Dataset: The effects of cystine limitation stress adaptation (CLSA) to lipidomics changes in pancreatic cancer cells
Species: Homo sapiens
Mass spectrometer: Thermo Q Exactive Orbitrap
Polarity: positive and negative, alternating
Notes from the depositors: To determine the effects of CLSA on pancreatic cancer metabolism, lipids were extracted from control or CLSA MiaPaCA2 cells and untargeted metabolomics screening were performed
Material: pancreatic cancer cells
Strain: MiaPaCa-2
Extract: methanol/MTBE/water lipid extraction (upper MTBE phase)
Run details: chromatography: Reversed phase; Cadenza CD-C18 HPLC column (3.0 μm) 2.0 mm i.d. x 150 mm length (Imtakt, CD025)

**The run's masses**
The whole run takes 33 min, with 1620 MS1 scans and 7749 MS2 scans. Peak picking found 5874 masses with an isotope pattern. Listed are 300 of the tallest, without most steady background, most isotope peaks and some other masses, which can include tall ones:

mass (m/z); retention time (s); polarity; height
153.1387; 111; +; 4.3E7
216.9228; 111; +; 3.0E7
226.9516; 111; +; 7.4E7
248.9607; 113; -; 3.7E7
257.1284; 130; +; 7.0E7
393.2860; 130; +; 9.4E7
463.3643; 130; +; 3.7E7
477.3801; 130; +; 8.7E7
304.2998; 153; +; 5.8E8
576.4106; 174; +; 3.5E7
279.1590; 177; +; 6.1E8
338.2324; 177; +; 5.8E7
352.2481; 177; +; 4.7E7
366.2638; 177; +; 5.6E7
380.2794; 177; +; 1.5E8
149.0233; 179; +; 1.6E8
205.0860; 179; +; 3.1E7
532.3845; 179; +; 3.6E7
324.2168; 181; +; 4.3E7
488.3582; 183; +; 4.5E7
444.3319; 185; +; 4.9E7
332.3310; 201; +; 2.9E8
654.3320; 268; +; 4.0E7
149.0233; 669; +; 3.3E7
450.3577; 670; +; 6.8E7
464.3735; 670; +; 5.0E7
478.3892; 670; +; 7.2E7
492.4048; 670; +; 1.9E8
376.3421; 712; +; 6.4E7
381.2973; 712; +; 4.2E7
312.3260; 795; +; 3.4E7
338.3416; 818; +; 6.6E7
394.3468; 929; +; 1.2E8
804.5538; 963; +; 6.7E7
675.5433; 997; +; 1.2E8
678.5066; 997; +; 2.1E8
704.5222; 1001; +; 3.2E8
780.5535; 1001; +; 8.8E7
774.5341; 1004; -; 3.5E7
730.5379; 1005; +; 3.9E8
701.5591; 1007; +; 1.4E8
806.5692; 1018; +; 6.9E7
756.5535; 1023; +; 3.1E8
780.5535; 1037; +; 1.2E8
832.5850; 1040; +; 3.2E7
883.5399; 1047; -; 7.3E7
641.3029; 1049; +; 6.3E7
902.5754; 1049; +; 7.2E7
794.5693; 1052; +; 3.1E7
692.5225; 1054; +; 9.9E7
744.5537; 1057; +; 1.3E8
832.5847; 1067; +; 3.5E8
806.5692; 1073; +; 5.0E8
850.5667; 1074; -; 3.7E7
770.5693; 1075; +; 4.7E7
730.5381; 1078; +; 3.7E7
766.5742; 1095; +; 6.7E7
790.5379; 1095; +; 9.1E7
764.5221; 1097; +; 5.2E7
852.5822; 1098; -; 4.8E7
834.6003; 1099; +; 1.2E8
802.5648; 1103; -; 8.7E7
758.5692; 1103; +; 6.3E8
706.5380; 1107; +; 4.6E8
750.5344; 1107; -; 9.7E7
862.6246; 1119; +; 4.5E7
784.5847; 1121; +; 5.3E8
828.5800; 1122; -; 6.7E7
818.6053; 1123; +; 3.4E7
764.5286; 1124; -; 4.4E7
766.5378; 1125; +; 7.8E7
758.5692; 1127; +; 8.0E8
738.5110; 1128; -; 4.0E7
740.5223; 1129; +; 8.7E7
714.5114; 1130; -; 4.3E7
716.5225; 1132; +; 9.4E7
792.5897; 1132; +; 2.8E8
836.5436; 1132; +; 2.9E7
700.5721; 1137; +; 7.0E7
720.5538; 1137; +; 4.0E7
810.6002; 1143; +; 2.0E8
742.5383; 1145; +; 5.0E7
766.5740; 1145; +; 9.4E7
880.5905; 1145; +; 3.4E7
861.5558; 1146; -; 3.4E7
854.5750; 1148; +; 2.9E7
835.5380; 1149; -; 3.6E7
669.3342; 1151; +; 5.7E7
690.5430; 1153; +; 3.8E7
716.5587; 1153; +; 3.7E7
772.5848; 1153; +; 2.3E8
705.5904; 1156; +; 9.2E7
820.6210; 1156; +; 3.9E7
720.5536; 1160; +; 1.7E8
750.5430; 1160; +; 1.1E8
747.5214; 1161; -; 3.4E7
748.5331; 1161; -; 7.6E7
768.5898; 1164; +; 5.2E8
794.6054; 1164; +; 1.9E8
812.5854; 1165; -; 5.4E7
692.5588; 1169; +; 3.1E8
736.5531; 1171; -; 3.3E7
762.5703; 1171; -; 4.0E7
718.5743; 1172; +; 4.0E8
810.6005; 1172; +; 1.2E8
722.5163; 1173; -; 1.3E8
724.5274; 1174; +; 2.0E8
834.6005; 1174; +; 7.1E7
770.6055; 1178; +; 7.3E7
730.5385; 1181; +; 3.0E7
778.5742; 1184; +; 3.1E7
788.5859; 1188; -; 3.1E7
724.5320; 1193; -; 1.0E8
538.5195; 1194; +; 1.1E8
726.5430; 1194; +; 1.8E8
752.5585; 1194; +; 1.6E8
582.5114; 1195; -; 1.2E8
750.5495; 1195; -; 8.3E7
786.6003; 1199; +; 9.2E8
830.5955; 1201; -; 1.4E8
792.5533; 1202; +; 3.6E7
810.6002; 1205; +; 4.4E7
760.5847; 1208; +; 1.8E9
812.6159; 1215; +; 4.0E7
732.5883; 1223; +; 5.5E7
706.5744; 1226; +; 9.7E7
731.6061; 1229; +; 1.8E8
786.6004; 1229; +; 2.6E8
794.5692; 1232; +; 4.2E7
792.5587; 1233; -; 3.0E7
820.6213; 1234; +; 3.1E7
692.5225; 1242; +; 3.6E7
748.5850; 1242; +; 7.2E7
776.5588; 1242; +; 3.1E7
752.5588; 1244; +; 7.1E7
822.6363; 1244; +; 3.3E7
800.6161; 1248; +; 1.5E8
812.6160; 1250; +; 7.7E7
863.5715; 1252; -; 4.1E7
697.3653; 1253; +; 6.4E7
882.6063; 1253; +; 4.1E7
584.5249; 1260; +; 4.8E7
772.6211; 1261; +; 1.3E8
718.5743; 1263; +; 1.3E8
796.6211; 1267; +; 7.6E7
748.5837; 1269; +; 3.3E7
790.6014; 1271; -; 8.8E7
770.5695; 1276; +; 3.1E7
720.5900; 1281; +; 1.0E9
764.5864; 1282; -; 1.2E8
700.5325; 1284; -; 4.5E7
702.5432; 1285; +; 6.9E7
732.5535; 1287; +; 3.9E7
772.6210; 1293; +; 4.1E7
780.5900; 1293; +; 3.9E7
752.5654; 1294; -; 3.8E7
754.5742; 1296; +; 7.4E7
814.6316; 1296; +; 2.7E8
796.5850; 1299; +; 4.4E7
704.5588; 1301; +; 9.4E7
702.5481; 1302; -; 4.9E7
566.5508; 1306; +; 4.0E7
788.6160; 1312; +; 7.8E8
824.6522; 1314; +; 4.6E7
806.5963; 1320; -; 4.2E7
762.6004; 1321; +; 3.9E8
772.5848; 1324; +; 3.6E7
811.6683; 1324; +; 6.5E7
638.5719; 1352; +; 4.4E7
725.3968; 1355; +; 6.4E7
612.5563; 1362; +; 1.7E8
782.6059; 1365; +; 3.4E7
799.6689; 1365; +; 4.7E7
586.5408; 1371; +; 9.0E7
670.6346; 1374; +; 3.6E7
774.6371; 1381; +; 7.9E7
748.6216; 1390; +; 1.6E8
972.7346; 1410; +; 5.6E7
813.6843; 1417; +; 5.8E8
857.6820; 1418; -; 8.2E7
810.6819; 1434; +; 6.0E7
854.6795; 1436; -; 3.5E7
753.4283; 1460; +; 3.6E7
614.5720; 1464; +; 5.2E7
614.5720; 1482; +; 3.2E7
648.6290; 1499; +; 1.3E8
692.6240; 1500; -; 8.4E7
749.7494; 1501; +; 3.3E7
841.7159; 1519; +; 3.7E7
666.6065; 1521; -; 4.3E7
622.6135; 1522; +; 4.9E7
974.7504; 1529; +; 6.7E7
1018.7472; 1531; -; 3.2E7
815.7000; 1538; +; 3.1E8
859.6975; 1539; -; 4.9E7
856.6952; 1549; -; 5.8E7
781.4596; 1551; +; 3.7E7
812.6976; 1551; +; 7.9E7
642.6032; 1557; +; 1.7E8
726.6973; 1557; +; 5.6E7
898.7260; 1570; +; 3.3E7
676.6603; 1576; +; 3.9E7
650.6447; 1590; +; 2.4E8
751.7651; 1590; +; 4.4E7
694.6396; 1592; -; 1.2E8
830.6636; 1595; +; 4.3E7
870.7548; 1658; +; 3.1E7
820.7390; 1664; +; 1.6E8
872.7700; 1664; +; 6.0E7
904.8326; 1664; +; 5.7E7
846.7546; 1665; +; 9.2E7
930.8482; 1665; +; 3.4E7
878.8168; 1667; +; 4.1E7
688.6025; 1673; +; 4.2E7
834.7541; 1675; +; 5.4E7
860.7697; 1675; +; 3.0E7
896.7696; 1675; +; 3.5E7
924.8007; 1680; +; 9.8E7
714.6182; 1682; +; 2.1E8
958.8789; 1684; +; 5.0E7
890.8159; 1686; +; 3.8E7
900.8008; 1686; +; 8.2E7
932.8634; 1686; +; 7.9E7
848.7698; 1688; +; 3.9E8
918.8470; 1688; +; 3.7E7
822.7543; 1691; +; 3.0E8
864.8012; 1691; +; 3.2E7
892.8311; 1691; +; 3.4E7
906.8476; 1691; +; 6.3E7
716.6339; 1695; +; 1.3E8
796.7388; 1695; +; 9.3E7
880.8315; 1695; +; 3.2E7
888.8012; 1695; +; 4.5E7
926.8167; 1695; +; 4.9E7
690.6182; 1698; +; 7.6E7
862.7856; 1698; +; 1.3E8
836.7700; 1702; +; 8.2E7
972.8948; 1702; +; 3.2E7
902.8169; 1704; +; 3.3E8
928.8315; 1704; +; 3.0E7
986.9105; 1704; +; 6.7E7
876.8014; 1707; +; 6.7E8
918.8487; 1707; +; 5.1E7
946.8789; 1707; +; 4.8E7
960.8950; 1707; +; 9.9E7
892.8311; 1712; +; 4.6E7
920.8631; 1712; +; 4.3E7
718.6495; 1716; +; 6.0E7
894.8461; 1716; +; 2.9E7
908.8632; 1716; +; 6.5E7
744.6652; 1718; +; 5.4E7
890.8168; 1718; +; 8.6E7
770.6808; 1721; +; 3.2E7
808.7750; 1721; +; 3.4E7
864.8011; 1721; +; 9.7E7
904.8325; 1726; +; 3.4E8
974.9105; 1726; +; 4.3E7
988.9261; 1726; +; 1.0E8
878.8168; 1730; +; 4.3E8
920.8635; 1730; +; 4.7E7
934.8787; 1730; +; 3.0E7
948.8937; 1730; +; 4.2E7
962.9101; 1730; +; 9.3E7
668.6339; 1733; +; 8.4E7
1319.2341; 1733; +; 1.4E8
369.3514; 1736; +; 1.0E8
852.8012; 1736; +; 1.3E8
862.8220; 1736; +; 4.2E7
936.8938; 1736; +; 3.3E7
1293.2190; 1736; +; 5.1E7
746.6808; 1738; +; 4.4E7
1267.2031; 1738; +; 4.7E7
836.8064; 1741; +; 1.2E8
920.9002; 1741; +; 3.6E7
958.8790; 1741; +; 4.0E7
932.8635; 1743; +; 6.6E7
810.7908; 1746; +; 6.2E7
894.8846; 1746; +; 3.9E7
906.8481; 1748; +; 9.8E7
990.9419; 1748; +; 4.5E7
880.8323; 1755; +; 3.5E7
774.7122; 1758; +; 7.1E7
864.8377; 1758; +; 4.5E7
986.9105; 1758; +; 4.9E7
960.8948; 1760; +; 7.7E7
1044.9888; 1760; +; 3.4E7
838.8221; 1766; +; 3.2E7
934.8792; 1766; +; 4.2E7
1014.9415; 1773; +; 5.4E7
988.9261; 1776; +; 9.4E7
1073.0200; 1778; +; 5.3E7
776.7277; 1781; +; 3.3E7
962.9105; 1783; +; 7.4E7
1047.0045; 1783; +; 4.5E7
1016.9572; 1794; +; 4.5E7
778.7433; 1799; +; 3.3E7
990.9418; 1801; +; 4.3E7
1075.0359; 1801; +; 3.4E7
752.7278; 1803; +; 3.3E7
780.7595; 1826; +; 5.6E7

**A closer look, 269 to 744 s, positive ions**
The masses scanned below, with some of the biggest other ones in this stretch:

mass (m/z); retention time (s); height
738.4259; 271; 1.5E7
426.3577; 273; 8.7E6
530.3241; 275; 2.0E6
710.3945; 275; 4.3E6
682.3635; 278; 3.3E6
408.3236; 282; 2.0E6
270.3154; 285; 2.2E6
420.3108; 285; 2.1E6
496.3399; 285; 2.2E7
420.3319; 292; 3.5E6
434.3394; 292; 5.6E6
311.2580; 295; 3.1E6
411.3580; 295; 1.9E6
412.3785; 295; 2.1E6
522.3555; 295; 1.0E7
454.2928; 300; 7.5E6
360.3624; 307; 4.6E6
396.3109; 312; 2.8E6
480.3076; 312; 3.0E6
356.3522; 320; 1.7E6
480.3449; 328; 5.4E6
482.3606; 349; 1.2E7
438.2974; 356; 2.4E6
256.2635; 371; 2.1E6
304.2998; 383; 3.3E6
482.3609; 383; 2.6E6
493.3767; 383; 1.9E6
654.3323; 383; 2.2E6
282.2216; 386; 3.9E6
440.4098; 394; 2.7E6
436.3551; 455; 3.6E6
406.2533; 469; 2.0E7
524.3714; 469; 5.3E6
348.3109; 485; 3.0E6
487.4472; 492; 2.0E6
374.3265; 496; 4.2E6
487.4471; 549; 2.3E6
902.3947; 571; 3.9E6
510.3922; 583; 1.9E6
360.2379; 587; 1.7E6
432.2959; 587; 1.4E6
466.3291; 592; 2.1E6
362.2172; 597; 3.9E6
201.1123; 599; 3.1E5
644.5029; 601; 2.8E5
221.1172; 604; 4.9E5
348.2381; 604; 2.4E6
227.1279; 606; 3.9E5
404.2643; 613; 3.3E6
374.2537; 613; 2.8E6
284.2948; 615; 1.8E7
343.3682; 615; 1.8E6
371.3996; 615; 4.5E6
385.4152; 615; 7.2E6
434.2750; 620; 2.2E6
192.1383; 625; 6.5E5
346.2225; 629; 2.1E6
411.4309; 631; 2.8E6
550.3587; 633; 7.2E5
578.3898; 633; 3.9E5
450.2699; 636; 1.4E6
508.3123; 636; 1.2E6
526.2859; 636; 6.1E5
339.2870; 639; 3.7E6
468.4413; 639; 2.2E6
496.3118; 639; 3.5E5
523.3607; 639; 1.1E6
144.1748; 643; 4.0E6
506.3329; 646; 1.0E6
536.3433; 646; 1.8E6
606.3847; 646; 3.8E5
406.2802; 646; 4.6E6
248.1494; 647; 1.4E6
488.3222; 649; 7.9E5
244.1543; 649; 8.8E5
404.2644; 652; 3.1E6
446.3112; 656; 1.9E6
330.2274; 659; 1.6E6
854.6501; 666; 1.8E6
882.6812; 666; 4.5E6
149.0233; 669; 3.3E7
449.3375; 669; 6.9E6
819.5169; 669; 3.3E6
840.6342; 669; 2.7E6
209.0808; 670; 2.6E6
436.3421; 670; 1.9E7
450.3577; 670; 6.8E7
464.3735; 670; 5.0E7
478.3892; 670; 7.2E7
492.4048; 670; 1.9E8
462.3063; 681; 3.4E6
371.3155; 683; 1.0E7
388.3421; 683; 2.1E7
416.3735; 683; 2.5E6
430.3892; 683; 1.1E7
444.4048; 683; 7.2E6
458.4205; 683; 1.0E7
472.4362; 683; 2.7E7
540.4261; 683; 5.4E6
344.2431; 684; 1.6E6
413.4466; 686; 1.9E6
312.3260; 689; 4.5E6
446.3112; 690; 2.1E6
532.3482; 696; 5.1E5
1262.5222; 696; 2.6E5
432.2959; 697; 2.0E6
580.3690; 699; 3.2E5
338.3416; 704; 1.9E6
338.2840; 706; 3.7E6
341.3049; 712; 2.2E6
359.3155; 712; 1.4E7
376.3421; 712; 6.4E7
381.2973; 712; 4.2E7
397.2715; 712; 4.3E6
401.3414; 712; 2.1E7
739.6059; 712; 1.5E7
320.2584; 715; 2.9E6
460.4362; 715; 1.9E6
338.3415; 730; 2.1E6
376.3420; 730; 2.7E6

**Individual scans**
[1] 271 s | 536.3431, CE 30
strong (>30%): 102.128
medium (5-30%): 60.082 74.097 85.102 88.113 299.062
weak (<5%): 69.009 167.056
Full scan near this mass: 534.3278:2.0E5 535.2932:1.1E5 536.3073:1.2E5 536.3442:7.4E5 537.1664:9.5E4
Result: Ion formula probably C26H50NO10+. This spectrum alone may not be enough to confirm it.

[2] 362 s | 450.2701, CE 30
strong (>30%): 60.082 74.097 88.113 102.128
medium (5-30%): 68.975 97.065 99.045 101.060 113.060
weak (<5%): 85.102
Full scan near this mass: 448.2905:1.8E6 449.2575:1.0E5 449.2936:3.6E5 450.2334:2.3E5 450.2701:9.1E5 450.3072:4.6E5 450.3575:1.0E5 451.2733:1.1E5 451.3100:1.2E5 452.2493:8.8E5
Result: Small ions: 102.128 C6H16N+, 99.045 C5H7O2+, 97.065 C6H9O+, 88.113 C5H14N+, 74.097 C4H12N+.

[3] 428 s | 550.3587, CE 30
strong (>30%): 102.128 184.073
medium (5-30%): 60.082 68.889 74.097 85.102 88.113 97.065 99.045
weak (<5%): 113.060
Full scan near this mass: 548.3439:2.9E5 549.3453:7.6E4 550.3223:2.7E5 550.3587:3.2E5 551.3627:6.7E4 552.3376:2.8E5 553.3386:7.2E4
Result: Small ions: 102.128 C6H16N+, 99.045 C5H7O2+, 88.113 C5H14N+, 85.102 C6H13+, 74.097 C4H12N+.

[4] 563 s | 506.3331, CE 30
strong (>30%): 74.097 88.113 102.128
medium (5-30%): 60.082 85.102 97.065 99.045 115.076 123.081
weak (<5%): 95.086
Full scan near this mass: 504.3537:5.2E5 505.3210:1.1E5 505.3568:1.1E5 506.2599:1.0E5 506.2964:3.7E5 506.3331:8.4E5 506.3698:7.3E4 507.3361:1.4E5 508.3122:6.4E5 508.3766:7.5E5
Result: Candidate ion formulas, none certain: C25H48NO9+, score 0.77. Small ions: 102.128 C6H16N+, 99.045 C5H7O2+, 97.065 C6H9O+, 88.113 C5H14N+, 74.097 C4H12N+.

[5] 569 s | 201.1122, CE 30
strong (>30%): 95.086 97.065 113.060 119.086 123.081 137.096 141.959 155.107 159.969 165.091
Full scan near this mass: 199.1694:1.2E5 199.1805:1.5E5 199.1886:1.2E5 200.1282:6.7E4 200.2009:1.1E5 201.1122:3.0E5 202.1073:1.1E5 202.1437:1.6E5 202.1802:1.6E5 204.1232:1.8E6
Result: The ion is C10H17O4+.

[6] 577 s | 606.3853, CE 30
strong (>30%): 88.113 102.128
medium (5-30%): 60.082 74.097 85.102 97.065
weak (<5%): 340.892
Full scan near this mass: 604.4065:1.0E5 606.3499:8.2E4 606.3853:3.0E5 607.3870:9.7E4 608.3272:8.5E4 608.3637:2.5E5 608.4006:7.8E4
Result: Small ions: 102.128 C6H16N+, 88.113 C5H14N+, 85.102 C6H13+, 74.097 C4H12N+, 60.082 C3H10N+.

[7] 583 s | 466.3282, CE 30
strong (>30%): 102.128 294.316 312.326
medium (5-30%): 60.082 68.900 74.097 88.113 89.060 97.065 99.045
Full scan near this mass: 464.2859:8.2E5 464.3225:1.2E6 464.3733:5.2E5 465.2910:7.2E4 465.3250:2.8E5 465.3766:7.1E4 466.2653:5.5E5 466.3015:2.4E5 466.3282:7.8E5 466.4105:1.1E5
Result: Likely the lipid LPE O-18:1 (C23H48NO6P, [M+H]+). The spectrum may be mixed.

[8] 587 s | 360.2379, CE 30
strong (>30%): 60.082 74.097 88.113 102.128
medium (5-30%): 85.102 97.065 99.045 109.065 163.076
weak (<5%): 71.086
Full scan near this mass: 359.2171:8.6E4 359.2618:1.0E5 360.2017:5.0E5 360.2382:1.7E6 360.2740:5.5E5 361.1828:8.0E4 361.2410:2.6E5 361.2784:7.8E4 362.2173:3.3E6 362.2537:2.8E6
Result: Ion formula probably C18H34NO6+. This spectrum alone may not be enough to confirm it.

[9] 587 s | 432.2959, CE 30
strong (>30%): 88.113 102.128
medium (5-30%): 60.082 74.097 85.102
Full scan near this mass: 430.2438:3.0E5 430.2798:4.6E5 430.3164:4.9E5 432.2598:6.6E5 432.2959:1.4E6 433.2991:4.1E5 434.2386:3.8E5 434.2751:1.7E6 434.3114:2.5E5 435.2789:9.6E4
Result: Ion formula probably C22H42NO7+.

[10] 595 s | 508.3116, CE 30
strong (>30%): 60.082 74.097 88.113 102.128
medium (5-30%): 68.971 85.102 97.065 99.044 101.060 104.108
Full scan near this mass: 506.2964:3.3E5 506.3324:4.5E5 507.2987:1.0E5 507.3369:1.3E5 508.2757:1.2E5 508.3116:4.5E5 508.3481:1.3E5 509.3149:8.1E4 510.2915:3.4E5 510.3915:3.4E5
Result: Candidate ion formulas, none certain: C24H46NO10+, score 0.73. Small ions: 104.108 C5H14NO+, 102.128 C6H16N+, 97.065 C6H9O+, 88.113 C5H14N+, 74.097 C4H12N+.

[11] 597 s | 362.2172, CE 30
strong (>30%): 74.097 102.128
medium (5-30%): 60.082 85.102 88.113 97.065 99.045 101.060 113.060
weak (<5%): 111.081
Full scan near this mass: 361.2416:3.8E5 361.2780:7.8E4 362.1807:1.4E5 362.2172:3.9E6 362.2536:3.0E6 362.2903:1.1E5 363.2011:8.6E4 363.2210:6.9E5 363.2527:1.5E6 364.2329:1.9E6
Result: Ion formula probably C17H32NO7+.

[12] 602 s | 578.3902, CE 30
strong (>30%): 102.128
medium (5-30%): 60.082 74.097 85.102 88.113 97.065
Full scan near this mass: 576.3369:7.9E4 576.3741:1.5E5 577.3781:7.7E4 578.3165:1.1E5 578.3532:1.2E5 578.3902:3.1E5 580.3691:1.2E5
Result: Candidate ion formulas, none certain: C29H56NO10+, score 0.52. Small ions: 102.128 C6H16N+, 97.065 C6H9O+, 88.113 C5H14N+, 85.102 C6H13+, 74.097 C4H12N+.

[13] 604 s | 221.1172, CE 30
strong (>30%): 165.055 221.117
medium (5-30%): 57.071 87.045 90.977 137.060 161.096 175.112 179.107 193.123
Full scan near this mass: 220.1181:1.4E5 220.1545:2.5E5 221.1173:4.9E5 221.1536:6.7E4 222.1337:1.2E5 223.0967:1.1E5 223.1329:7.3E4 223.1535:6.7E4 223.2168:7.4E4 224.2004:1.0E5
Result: Likely formula C13H16O3 ([M+H]+, ion C13H17O3+).

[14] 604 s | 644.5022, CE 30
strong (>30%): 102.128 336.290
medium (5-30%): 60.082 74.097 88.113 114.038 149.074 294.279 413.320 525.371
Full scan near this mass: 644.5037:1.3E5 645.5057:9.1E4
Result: Small ions: 102.128 C6H16N+, 88.113 C5H14N+, 74.097 C4H12N+.

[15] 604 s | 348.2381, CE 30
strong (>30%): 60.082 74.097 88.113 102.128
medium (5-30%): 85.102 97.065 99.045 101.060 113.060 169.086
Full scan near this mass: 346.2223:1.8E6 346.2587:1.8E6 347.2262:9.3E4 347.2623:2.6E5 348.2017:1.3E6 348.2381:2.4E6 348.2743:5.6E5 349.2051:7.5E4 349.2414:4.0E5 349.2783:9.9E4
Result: Ion formula probably C17H34NO6+.

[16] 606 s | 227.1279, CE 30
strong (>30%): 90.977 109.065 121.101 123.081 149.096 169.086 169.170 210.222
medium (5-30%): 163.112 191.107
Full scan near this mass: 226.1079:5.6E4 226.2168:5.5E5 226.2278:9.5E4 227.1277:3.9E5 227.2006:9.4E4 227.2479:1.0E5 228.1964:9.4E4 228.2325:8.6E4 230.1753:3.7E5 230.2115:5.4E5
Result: Precursor loses 2 H2O to 191.107, CH2O2 + H2O to 163.112. Small ions: 163.112 C11H15O+, 149.096 C10H13O+, 123.081 C8H11O+, 121.101 C9H13+, 109.065 C7H9O+.

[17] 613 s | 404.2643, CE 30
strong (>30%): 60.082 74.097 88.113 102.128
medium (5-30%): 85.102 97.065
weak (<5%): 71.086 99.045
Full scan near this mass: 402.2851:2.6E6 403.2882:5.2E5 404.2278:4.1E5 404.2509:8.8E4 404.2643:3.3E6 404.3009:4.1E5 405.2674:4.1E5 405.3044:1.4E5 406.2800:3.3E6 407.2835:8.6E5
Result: Small ions: 102.128 C6H16N+, 97.065 C6H9O+, 88.113 C5H14N+, 85.102 C6H13+, 74.097 C4H12N+.

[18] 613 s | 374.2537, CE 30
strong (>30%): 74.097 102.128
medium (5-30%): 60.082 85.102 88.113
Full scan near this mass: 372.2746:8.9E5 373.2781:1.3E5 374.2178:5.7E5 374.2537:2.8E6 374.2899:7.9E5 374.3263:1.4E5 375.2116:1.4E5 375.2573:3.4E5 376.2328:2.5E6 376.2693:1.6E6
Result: Ion formula probably C19H36NO6+.

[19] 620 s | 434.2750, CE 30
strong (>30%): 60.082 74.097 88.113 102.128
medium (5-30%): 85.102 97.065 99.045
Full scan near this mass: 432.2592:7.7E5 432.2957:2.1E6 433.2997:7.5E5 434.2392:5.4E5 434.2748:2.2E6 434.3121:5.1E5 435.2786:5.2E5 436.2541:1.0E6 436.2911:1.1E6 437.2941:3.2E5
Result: Small ions: 102.128 C6H16N+, 97.065 C6H9O+, 88.113 C5H14N+, 85.102 C6H13+, 74.097 C4H12N+.

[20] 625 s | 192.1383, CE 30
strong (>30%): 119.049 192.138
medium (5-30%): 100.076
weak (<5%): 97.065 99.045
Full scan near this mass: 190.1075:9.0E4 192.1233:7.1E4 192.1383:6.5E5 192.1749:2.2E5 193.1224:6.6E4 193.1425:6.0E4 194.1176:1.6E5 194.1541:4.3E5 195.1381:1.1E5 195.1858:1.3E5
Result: [M+H]+ of C12H17NO, probably DEET, CCN(CC)C(=O)c1cccc(C)c1.
Structure candidates for C12H17NO [M+H]+, most likely first:
- 0.76 DEET, CCN(CC)C(=O)c1cccc(C)c1
- 0.04 N,N-diethyl-4-methylbenzamide, CCN(CC)C(=O)c1ccc(C)cc1
- 0.20 none of these

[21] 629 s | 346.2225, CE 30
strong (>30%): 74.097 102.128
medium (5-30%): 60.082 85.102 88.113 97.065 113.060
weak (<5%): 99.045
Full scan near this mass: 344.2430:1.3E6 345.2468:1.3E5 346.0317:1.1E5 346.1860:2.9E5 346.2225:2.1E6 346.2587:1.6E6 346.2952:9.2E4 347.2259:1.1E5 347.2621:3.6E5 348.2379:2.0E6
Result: Ion formula probably C17H32NO6+.

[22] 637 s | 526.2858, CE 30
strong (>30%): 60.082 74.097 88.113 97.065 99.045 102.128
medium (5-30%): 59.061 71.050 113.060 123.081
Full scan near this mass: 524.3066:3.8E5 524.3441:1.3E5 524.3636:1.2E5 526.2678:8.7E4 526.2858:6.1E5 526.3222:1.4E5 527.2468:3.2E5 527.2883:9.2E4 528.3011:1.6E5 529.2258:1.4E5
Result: Small ions: 102.128 C6H16N+, 99.045 C5H7O2+, 97.065 C6H9O+, 88.113 C5H14N+, 74.097 C4H12N+.

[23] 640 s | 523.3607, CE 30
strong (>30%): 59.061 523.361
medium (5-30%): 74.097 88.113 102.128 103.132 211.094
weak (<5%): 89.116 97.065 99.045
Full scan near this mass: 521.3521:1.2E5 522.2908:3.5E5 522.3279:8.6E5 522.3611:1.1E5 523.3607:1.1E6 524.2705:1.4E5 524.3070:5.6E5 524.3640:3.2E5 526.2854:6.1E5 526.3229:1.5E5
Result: The ion is C28H52NaO7+. Another ion of the same compound would help confirm this.

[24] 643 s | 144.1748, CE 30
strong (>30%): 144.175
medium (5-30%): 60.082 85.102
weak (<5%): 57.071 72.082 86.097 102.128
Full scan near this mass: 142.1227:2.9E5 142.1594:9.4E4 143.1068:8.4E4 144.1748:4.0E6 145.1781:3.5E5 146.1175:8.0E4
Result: Ion formula probably C9H22N+. This spectrum alone may not be enough to confirm it.

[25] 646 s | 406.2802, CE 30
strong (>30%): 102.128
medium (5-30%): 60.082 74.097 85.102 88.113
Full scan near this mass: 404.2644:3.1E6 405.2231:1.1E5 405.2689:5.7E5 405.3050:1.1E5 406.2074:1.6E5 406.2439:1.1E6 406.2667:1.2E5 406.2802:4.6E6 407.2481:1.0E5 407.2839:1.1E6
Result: Ion formula probably C20H40NO7+. Another ion of the same compound would help confirm this.

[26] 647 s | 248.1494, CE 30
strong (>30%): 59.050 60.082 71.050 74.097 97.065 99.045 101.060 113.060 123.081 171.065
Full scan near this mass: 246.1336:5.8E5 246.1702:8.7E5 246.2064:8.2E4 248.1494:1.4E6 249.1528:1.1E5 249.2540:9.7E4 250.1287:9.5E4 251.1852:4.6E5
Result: Ion formula probably C11H22NO5+.

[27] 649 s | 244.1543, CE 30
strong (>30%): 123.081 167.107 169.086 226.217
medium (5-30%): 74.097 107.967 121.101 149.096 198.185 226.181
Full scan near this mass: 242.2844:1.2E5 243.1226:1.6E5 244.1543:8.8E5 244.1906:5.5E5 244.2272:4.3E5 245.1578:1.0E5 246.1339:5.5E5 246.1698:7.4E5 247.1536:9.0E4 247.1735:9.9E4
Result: The ion is C12H22NO4+. The spectrum may be mixed.

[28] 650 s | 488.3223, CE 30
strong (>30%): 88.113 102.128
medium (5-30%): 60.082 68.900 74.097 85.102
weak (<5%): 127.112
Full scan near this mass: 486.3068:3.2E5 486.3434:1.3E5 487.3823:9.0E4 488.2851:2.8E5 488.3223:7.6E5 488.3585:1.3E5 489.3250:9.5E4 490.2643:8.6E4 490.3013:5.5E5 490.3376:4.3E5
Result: Candidate ion formulas, none certain: C25H46NO8+, score 0.76. Small ions: 102.128 C6H16N+, 88.113 C5H14N+, 85.102 C6H13+, 74.097 C4H12N+.

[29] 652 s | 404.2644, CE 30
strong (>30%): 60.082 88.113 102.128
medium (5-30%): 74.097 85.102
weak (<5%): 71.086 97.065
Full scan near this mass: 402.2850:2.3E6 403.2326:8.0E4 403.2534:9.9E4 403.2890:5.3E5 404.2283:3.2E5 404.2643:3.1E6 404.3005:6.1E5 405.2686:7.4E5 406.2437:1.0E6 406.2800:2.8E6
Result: Small ions: 102.128 C6H16N+, 88.113 C5H14N+, 85.102 C6H13+, 74.097 C4H12N+.

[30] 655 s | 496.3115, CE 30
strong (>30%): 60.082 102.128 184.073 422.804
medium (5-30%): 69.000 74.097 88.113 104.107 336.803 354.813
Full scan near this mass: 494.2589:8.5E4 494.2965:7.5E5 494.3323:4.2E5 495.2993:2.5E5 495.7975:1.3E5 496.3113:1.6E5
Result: Small ions: 104.107 C5H14NO+, 102.128 C6H16N+, 88.113 C5H14N+, 74.097 C4H12N+. Commonly read as 104.107 (choline), though other structures fit.

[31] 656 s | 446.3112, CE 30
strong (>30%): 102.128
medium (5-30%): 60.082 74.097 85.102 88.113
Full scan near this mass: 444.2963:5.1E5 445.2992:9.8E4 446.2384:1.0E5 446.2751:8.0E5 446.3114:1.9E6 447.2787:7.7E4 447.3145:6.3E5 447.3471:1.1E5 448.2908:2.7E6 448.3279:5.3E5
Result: Candidate ion formulas, none certain: C23H44NO7+, score 0.85. Small ions: 102.128 C6H16N+, 88.113 C5H14N+, 85.102 C6H13+, 74.097 C4H12N+.

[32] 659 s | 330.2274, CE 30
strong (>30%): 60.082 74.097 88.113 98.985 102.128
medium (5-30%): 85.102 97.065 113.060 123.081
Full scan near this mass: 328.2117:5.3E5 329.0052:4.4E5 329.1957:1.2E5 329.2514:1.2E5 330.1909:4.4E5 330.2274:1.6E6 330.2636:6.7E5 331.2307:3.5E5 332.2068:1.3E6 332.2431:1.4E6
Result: Ion formula probably C17H32NO5+. Another ion of the same compound would help confirm this.

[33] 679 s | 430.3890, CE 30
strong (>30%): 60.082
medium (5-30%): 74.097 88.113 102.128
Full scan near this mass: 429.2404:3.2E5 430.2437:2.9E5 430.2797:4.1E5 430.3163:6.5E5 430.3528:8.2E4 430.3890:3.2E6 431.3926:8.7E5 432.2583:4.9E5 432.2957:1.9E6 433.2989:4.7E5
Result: Ion formula probably C25H52NO4+.

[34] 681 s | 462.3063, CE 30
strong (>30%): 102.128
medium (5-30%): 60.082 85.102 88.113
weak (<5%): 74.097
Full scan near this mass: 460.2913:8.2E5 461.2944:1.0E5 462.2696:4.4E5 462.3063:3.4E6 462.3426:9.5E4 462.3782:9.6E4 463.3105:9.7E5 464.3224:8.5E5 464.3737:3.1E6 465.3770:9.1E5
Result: Candidate ion formulas, none certain: C23H44NO8+, score 0.84. Small ions: 102.128 C6H16N+, 88.113 C5H14N+, 85.102 C6H13+.

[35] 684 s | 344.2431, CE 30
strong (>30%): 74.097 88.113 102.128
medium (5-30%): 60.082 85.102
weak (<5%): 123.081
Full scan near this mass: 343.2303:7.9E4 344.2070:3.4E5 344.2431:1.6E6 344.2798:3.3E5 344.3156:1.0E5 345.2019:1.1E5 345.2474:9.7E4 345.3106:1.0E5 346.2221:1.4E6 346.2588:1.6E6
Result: Ion formula probably C18H34NO5+.

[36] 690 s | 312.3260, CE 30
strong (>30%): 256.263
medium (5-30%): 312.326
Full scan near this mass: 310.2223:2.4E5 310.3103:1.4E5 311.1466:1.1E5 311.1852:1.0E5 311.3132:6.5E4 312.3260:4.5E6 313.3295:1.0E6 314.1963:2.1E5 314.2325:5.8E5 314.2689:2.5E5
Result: The ion is C20H42NO+. This scan alone may not settle the call.

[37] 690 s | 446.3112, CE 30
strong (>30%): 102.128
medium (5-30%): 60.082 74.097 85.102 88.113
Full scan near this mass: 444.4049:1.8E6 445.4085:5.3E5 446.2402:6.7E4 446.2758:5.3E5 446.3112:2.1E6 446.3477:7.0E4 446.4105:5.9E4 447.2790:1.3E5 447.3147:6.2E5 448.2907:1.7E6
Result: Candidate ion formulas, none certain: C23H44NO7+, score 0.87. Small ions: 102.128 C6H16N+, 88.113 C5H14N+, 85.102 C6H13+, 74.097 C4H12N+.

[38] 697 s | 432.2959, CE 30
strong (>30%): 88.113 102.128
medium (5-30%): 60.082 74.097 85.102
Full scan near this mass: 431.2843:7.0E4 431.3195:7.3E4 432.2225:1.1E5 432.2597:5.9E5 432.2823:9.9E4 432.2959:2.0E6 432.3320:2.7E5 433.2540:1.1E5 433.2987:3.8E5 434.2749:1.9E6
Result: Ion formula probably C22H42NO7+.

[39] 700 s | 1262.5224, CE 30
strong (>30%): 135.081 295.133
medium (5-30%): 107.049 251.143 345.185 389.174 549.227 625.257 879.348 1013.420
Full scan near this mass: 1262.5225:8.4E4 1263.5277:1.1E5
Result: Small ions: 135.081 C9H11O+, 107.049 C7H7O+.

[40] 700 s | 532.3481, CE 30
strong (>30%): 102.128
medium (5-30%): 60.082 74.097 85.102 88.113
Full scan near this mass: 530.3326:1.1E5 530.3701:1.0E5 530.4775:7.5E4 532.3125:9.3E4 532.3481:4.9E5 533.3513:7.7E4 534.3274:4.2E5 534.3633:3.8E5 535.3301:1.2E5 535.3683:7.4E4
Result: Candidate ion formulas, none certain: C27H50NO9+, score 0.84. Small ions: 102.128 C6H16N+, 88.113 C5H14N+, 85.102 C6H13+, 74.097 C4H12N+.

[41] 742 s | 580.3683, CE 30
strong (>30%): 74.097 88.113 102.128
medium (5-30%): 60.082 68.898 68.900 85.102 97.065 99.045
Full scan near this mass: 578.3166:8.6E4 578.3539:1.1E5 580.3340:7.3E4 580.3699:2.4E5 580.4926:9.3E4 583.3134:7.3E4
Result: Candidate ion formulas, none certain: C28H54NO11+, score 0.60. Small ions: 102.128 C6H16N+, 99.045 C5H7O2+, 97.065 C6H9O+, 88.113 C5H14N+, 74.097 C4H12N+.

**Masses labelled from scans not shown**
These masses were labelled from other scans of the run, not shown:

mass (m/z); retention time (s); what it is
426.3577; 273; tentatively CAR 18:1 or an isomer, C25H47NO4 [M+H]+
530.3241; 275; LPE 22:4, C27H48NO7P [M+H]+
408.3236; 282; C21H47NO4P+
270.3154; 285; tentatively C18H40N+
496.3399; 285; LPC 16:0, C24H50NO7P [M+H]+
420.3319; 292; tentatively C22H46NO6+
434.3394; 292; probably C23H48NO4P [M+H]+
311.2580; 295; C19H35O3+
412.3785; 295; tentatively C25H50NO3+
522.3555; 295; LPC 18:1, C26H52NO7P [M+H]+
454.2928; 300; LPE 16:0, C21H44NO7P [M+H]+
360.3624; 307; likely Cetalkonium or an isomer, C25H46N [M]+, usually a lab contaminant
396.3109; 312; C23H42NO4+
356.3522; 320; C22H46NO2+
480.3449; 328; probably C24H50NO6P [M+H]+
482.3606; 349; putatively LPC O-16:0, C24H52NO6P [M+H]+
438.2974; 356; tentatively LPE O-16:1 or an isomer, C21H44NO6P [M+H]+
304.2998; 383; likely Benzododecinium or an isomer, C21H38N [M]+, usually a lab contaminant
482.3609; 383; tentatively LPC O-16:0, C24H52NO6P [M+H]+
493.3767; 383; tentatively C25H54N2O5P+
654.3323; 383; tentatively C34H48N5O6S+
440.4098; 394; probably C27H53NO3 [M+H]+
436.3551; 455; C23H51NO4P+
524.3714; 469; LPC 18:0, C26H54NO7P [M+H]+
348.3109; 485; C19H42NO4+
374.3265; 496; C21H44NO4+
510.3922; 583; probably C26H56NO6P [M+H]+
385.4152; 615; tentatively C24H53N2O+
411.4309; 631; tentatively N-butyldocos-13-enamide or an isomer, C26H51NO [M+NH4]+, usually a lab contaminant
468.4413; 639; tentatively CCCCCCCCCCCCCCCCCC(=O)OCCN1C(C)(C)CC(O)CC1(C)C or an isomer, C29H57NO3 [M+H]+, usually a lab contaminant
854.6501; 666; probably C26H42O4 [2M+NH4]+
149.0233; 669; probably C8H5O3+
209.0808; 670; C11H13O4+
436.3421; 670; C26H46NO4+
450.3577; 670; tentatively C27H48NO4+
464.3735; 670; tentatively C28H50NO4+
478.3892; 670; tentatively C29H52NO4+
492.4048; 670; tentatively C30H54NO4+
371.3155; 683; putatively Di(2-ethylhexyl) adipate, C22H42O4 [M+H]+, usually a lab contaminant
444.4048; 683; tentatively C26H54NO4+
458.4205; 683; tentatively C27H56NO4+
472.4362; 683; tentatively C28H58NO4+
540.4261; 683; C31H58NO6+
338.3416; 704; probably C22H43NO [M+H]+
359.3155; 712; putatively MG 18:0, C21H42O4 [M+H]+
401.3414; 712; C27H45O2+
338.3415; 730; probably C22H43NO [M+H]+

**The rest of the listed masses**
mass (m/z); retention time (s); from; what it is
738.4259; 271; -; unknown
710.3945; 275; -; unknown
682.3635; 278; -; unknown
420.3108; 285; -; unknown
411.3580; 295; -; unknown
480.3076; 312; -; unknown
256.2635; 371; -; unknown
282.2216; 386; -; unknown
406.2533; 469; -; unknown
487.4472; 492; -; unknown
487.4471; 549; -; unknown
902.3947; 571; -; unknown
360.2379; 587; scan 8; tentatively C18H34NO6+
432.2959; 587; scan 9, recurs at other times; tentatively C22H42NO7+ (perhaps background, or a peak's tail)
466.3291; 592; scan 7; likely LPE O-18:1, C23H48NO6P [M+H]+ (the spectrum may be mixed)
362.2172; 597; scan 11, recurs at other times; tentatively C17H32NO7+ (perhaps background, or a peak's tail)
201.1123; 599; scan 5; C10H17O4+
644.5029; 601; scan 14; unknown
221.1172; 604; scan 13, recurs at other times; probably C13H16O3 [M+H]+ (perhaps background, or a peak's tail)
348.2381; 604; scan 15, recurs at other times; tentatively C17H34NO6+ (perhaps background, or a peak's tail)
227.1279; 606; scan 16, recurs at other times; unknown (perhaps background, or a peak's tail)
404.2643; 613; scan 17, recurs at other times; unknown (perhaps background, or a peak's tail)
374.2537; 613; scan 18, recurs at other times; tentatively C19H36NO6+ (perhaps background, or a peak's tail)
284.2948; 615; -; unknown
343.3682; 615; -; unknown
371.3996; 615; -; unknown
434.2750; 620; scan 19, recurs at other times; unknown (perhaps background, or a peak's tail)
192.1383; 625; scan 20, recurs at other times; likely DEET, C12H17NO [M+H]+ (perhaps background, or a peak's tail)
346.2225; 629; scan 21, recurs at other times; tentatively C17H32NO6+ (perhaps background, or a peak's tail)
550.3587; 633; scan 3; unknown
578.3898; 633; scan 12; unknown
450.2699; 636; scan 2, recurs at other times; unknown (perhaps background, or a peak's tail)
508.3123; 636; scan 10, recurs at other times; unknown (perhaps background, or a peak's tail)
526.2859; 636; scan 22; unknown
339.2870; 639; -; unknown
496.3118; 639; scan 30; unknown
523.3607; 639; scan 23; probably C28H52NaO7+
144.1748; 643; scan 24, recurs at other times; tentatively C9H22N+ (perhaps background, or a peak's tail)
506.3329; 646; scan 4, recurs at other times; unknown (perhaps background, or a peak's tail)
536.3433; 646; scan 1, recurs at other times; tentatively C26H50NO10+ (perhaps background, or a peak's tail)
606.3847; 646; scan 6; unknown
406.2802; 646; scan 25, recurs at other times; tentatively C20H40NO7+ (perhaps background, or a peak's tail)
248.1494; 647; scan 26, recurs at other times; tentatively C11H22NO5+ (perhaps background, or a peak's tail)
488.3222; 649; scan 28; unknown
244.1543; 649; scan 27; C12H22NO4+ (the spectrum may be mixed)
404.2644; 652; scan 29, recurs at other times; unknown (perhaps background, or a peak's tail)
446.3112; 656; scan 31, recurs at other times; unknown (perhaps background, or a peak's tail)
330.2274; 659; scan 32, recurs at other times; tentatively C17H32NO5+ (perhaps background, or a peak's tail)
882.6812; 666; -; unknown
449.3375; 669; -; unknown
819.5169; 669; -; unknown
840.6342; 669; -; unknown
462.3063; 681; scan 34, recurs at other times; unknown (perhaps background, or a peak's tail)
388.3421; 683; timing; probably [M+NH4]+ of the molecule that gives 371.3155 (putatively Di(2-ethylhexyl) adipate), usually a lab contaminant
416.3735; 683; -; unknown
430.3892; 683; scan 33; tentatively C25H52NO4+
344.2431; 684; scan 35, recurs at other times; tentatively C18H34NO5+ (perhaps background, or a peak's tail)
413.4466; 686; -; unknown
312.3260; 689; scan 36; probably C20H42NO+
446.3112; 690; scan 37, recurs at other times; unknown (perhaps background, or a peak's tail)
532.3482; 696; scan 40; unknown
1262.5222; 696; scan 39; unknown
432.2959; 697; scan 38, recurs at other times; tentatively C22H42NO7+ (perhaps background, or a peak's tail)
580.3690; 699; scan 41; unknown
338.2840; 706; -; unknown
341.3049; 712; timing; probably [M+H-H2O]+ of the molecule that gives 359.3155 (putatively MG 18:0)
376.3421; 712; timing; probably [M+NH4]+ of the molecule that gives 359.3155 (putatively MG 18:0)
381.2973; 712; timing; probably [M+Na]+ of the molecule that gives 359.3155 (putatively MG 18:0)
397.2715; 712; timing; probably [M+K]+ of the molecule that gives 359.3155 (putatively MG 18:0)
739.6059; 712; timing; probably [2M+Na]+ of the molecule that gives 359.3155 (putatively MG 18:0)
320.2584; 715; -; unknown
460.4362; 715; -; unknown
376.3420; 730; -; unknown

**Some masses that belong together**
- At 683 s, 2 masses probably come from one molecule, putatively Di(2-ethylhexyl) adipate (C22H42O4), usually a lab contaminant: 371.3155 [M+H]+ and 388.3421 [M+NH4]+.
- At 712 s, 6 masses probably come from one molecule, putatively MG 18:0 (C21H42O4): 359.3155 [M+H]+, 381.2973 [M+Na]+, 376.3421 [M+NH4]+, 397.2715 [M+K]+, 341.3049 [M+H-H2O]+ and 739.6059 [2M+Na]+.